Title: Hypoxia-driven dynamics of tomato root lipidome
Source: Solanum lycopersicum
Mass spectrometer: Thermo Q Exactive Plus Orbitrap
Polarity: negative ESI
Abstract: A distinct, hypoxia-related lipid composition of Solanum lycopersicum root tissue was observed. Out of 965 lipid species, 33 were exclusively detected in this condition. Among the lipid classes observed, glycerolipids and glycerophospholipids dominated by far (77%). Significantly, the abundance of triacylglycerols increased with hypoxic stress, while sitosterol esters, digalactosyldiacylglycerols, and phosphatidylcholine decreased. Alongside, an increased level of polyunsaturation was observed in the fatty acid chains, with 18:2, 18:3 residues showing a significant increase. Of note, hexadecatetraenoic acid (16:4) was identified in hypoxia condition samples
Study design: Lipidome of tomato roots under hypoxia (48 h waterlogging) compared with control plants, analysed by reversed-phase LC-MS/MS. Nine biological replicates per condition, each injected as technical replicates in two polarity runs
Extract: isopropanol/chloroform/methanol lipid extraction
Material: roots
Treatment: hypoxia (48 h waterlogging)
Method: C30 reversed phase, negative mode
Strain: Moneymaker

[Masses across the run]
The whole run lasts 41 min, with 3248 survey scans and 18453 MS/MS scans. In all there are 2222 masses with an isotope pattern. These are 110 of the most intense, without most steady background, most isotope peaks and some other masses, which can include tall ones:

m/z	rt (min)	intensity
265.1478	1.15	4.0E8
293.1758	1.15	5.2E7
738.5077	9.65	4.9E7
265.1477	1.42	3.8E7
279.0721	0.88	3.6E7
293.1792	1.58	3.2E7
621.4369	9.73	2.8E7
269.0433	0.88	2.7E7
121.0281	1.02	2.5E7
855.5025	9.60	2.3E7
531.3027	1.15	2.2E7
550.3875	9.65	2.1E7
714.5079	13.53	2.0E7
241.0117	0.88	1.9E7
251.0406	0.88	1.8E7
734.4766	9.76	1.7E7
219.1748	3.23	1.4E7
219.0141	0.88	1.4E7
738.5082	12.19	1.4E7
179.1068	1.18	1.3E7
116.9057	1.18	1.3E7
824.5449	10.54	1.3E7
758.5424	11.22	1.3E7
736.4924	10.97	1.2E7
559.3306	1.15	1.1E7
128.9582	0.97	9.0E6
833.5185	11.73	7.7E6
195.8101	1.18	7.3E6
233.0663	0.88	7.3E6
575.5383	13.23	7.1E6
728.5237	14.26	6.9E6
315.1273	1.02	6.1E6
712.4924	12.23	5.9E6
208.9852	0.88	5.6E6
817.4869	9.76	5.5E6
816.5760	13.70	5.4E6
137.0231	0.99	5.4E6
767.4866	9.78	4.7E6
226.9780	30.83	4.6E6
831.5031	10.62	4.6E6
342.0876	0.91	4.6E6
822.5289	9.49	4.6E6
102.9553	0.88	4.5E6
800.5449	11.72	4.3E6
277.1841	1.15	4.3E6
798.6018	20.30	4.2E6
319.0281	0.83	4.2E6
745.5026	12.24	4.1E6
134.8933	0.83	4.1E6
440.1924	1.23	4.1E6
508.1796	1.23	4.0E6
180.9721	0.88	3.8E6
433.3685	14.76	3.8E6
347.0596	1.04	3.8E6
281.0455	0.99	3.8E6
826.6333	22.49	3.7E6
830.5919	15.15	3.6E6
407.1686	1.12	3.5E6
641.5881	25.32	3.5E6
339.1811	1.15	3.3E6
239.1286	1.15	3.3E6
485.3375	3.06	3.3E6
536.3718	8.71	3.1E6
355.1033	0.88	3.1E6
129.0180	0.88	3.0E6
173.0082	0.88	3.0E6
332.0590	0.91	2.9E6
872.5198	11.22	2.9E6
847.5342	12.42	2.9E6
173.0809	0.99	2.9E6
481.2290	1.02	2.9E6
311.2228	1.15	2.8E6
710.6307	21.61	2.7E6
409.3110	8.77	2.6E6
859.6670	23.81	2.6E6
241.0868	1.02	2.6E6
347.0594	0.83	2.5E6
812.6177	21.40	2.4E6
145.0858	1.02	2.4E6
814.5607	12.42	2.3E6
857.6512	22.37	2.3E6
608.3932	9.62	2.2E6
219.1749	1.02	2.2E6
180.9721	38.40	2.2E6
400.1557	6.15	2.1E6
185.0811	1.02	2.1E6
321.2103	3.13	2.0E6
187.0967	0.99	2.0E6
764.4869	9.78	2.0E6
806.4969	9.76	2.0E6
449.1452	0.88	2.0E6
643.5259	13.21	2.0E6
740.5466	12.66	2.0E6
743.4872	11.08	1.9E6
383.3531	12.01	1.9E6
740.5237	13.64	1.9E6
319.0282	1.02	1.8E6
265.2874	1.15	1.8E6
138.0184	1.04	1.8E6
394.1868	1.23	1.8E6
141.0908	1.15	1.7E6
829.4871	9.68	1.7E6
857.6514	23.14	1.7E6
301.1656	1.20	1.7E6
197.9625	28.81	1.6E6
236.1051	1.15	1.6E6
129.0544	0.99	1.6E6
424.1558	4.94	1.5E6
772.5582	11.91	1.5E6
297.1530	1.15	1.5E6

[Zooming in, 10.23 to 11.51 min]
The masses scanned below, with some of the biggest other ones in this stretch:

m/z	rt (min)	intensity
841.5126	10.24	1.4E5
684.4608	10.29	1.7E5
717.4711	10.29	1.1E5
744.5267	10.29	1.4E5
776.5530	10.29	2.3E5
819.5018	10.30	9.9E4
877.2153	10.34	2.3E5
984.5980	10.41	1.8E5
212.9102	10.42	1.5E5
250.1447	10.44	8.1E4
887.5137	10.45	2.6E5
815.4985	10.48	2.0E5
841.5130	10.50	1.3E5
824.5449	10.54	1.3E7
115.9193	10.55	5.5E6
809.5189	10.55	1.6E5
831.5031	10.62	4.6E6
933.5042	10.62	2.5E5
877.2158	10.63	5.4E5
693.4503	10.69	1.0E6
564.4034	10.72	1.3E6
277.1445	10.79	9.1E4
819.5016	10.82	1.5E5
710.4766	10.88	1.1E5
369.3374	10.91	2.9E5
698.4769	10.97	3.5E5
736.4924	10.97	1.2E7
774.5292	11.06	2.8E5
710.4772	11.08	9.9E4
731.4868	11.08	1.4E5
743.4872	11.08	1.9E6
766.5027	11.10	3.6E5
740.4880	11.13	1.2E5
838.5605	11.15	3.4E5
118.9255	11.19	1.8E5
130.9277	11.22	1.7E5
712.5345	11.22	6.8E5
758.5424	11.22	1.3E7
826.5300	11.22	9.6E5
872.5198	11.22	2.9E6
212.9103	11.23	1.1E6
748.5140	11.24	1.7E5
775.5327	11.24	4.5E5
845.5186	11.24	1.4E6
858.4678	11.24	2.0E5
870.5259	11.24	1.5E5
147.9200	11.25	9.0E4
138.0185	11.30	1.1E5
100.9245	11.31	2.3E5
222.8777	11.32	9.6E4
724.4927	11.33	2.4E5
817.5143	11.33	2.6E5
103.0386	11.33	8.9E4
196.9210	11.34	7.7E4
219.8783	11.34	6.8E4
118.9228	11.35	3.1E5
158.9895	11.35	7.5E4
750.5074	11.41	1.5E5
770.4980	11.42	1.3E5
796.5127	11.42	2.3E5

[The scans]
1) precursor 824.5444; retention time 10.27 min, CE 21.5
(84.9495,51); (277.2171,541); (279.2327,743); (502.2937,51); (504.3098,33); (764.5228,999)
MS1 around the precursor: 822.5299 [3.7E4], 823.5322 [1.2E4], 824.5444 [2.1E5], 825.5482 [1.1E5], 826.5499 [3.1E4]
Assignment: Level 3: PC 18:2_18:3 | C44H78NO8P | [M+HCOO]-.
Peak formulas, by exact mass: 277.2171 C18H29O2-; 279.2327 C18H31O2-; 502.2937 C25H45NO7P-; 764.5228 C43H75NO8P- loss of C2H4O2

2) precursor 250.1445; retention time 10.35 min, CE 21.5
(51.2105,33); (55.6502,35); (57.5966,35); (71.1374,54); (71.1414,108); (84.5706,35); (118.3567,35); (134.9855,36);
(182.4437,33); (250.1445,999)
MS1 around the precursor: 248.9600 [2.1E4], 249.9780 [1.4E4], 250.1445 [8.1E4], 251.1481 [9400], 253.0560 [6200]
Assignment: Likely inorganic or metal-containing ion. This scan alone may not settle the call. (p = 0.78)

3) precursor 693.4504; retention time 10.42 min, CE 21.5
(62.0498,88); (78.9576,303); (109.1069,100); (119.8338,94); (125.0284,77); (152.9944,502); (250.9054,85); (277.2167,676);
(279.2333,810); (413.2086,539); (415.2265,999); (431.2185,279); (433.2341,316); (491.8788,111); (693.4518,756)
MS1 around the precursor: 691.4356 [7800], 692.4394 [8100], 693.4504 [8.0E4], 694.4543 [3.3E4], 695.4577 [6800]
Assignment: Lipid: PA 18:2_18:3 (C39H67O8P, [M-H]-). Double-bond positions are not determined.
Peak formulas, by exact mass: 277.2167 C18H29O2-; 279.2333 C18H31O2-; 413.2086 C21H34O6P-; 693.4518 C39H66O8P- precursor

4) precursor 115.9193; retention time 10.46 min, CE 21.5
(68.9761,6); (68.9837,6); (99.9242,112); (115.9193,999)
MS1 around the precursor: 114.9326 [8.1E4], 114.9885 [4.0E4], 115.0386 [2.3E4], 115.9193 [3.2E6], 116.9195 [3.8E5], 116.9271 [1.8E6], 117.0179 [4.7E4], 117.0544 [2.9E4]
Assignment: Likely inorganic or metal-containing ion. This scan alone may not settle the call. (p = 0.78)

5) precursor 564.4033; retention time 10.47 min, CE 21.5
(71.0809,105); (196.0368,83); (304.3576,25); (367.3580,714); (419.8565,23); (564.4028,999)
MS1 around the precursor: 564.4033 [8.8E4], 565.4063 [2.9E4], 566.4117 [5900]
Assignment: LPE 24:0, C29H60NO7P, [M-H]-; lysophosphatidylethanolamine by its class-specific fragments.
Peak formulas, by exact mass: 367.3580 C24H47O2-; 564.4028 C29H59NO7P- precursor

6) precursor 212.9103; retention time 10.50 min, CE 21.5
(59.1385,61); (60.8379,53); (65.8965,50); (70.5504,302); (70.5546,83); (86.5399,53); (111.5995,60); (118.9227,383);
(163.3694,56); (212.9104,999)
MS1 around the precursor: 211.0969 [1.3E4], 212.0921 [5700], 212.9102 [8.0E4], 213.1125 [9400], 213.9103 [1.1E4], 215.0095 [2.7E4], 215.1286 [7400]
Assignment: Likely inorganic or metal-containing ion. This scan alone may not settle the call. (p = 0.78)

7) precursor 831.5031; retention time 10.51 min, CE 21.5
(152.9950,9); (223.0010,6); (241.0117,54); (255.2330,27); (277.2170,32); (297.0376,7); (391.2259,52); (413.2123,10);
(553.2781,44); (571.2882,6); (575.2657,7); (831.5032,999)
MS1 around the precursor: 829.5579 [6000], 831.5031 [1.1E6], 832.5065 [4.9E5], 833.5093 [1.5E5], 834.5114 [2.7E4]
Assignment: PI 16:0_18:3, C43H77O13P, [M-H]-; phosphatidylinositol by its class-specific fragments.
Peak formulas, by exact mass: 152.9950 C3H6O5P-; 223.0010 C6H8O7P-; 241.0117 C6H10O8P-; 255.2330 C16H31O2-; 277.2170 C18H29O2-; 297.0376 C9H14O9P-; 391.2259 C19H36O6P-; 413.2123 C28H29O3-; 553.2781 C25H46O11P-; 571.2882 C25H48O12P-; 831.5032 C43H76O13P- precursor

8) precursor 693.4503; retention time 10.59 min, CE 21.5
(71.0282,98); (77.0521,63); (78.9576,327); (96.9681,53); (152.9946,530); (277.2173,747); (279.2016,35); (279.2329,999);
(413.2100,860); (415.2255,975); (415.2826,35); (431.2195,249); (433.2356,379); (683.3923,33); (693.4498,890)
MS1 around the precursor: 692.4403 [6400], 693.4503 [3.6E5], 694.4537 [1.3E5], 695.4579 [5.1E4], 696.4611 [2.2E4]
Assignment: phosphatidic acid; PA 18:2_18:3; C39H67O8P; [M-H]-. Chain lengths come from the fragments; sn-positions and double-bond positions are open.
Peak formulas, by exact mass: 277.2173 C18H29O2-; 279.2329 C18H31O2-; 413.2100 C21H34O6P-; 415.2255 C21H36O6P-; 431.2195 C21H36O7P-; 433.2356 C21H38O7P-; 693.4498 C39H66O8P- precursor

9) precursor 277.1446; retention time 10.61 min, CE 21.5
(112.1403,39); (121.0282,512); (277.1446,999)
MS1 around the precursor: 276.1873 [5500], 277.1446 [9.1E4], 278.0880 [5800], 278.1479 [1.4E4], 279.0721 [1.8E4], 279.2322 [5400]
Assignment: Best ion formula, uncertain: C16H21O4-. This scan alone may not settle the call.

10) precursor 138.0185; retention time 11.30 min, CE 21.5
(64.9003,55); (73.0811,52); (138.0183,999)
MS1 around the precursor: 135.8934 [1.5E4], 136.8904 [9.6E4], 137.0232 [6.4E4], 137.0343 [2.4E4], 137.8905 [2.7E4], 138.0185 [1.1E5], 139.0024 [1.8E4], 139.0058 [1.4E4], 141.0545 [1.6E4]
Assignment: Likely inorganic or metal-containing ion. This scan alone may not settle the call. (p = 0.78)

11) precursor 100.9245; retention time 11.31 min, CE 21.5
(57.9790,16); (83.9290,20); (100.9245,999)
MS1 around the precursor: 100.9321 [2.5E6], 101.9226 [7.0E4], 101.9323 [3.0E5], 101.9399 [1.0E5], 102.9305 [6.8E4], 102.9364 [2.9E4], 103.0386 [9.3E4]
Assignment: Likely inorganic or metal-containing ion. This scan alone may not settle the call. (p = 0.78) The spectrum may be mixed.

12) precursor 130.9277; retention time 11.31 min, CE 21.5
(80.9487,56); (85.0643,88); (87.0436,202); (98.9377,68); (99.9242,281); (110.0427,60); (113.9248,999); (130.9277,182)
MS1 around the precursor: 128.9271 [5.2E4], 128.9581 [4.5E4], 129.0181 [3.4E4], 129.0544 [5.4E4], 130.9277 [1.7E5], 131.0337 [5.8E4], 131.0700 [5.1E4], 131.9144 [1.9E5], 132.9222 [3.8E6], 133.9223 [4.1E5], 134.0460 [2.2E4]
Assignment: Likely inorganic or metal-containing ion. (p = 0.80)

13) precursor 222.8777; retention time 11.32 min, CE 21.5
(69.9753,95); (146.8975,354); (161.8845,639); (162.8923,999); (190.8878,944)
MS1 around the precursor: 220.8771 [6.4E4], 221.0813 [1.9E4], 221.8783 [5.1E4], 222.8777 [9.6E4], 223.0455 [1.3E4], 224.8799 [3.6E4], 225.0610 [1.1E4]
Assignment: Likely inorganic or metal-containing ion. (p = 0.80)

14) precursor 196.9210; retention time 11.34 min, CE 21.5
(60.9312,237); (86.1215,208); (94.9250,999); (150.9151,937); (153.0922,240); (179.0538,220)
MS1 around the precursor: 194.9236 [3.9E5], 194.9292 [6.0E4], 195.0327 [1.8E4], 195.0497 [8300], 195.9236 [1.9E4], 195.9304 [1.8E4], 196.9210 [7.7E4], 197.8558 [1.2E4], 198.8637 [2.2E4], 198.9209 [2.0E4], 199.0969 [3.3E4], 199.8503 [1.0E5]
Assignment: Likely inorganic or metal-containing ion. This scan alone may not settle the call. (p = 0.78)

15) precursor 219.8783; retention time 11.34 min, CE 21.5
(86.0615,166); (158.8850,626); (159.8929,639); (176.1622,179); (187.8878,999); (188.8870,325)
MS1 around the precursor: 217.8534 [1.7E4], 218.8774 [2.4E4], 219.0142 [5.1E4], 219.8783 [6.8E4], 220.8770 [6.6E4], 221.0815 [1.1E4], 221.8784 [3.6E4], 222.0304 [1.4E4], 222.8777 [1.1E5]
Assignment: Likely inorganic or metal-containing ion. (p = 0.80)

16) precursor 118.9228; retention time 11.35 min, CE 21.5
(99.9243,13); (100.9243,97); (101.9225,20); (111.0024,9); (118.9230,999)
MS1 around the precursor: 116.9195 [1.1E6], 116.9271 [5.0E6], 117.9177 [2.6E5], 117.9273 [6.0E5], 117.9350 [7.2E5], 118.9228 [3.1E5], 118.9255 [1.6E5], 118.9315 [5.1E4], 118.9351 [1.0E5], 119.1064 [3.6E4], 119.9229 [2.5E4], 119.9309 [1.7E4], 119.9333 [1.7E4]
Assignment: Likely inorganic or metal-containing ion. (p = 0.80) The spectrum may be mixed.

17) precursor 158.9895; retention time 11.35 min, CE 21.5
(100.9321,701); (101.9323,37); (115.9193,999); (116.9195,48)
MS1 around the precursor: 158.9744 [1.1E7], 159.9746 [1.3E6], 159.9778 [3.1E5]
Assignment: Likely inorganic or metal-containing ion. (p = 0.80) The spectrum may be mixed.

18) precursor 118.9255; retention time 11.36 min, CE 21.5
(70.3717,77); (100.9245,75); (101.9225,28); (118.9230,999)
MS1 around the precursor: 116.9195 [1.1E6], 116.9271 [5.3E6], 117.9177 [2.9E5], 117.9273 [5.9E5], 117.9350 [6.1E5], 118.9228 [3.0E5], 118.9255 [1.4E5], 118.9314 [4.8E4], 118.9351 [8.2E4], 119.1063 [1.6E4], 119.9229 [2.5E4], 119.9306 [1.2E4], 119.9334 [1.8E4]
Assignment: Likely inorganic or metal-containing ion. This scan alone may not settle the call. (p = 0.78)

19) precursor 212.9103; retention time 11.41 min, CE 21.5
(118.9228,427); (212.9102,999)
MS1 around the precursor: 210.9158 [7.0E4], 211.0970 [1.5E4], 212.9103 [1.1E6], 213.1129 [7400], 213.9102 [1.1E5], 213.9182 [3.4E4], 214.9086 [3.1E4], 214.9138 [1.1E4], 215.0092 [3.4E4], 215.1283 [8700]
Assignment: Likely inorganic or metal-containing ion. (p = 0.80)

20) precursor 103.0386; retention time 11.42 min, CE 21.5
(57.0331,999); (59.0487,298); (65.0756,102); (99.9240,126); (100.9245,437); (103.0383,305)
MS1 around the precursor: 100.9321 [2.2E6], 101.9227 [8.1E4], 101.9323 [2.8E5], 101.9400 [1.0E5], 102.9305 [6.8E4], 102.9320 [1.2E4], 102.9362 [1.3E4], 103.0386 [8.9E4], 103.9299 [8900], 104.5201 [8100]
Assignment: Mass differences fit CH2O2 to 57.0331. Formula: undetermined. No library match. The spectrum may be mixed.

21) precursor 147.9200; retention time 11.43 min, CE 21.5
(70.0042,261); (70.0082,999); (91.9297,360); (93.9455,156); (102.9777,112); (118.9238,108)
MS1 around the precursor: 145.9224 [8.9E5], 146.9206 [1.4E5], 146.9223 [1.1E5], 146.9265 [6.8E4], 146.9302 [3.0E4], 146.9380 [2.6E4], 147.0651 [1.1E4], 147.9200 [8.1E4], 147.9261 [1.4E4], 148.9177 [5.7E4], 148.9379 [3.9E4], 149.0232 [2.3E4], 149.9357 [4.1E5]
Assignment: Likely inorganic or metal-containing ion. This scan alone may not settle the call. (p = 0.78)

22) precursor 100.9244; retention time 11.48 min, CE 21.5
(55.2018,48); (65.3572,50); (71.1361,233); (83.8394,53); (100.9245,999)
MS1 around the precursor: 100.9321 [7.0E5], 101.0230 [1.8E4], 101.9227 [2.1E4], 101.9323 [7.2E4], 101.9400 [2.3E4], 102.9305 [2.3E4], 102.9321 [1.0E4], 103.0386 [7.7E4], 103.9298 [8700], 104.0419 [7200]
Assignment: Likely inorganic or metal-containing ion. This scan alone may not settle the call. (p = 0.78) The spectrum may be mixed.

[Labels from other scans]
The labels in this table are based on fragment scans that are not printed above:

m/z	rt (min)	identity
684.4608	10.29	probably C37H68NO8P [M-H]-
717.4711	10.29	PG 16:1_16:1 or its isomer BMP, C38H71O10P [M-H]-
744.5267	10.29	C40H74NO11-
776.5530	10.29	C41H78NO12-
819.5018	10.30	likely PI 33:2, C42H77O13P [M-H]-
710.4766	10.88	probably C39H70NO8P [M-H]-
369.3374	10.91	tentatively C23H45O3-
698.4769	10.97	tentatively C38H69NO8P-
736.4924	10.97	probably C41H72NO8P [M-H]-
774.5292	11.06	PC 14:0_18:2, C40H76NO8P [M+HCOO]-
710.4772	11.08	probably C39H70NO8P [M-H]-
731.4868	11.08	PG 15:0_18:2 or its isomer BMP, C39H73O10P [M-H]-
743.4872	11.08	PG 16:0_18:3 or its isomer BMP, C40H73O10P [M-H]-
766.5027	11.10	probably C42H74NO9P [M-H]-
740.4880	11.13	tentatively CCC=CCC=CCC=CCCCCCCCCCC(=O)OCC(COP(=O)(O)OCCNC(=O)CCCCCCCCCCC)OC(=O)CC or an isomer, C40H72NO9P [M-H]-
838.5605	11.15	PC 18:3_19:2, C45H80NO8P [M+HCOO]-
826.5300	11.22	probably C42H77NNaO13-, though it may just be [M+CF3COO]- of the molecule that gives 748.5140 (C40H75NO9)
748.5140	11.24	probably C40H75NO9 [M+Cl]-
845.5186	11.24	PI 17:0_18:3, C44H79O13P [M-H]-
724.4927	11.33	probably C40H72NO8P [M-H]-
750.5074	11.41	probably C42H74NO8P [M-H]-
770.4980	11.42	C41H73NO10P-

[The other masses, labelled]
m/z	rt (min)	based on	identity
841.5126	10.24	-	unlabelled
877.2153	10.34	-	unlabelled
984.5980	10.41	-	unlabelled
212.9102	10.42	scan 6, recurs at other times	probably an inorganic or metal-containing ion (perhaps background, or a peak's tail)
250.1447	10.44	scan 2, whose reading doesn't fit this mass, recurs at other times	unlabelled (perhaps background, or a peak's tail)
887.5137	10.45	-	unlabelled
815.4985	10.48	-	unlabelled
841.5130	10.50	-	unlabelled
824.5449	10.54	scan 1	PC 18:2_18:3, C44H78NO8P [M+HCOO]-
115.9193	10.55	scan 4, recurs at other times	probably an inorganic or metal-containing ion (perhaps background, or a peak's tail)
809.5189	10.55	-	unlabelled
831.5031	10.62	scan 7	PI 16:0_18:3, C43H77O13P [M-H]-
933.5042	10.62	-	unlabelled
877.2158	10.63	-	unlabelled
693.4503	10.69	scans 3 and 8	PA 18:2_18:3, C39H67O8P [M-H]-
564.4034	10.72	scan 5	LPE 24:0, C29H60NO7P [M-H]-
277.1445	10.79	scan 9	tentatively C16H21O4-
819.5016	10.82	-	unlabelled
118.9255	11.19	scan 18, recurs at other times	probably an inorganic or metal-containing ion (perhaps background, or a peak's tail)
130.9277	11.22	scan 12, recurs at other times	probably an inorganic or metal-containing ion (perhaps background, or a peak's tail)
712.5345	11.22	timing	probably [M-H]- of the molecule that gives 748.5140 (C40H75NO9)
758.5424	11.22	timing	probably [M+HCOO]- of the molecule that gives 748.5140 (C40H75NO9)
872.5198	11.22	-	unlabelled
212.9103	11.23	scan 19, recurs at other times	probably an inorganic or metal-containing ion (perhaps background, or a peak's tail)
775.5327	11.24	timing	probably [M+NO3]- of the molecule that gives 748.5140 (C40H75NO9)
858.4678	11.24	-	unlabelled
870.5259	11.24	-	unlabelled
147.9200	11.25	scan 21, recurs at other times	probably an inorganic or metal-containing ion (perhaps background, or a peak's tail)
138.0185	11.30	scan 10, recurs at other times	probably an inorganic or metal-containing ion (perhaps background, or a peak's tail)
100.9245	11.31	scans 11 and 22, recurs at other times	probably an inorganic or metal-containing ion (perhaps background, or a peak's tail)
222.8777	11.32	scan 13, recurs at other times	probably an inorganic or metal-containing ion (perhaps background, or a peak's tail)
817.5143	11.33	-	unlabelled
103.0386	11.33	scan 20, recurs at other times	unlabelled (perhaps background, or a peak's tail)
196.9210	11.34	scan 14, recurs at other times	probably an inorganic or metal-containing ion (perhaps background, or a peak's tail)
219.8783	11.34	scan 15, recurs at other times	probably an inorganic or metal-containing ion (perhaps background, or a peak's tail)
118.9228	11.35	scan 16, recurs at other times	probably an inorganic or metal-containing ion (perhaps background, or a peak's tail)
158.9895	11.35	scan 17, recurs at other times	probably an inorganic or metal-containing ion (perhaps background, or a peak's tail)
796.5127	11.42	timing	probably [M+HCOO]- of the molecule that gives 750.5074 (C42H74NO8P)

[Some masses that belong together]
- At 11.24 min, 4 masses probably come from one molecule, C40H75NO9: 748.5140 [M+Cl]-, 712.5345 [M-H]-, 758.5424 [M+HCOO]- and 775.5327 [M+NO3]-.
- At 11.41 min, 2 masses probably come from one molecule, C42H74NO8P: 750.5074 [M-H]- and 796.5127 [M+HCOO]-.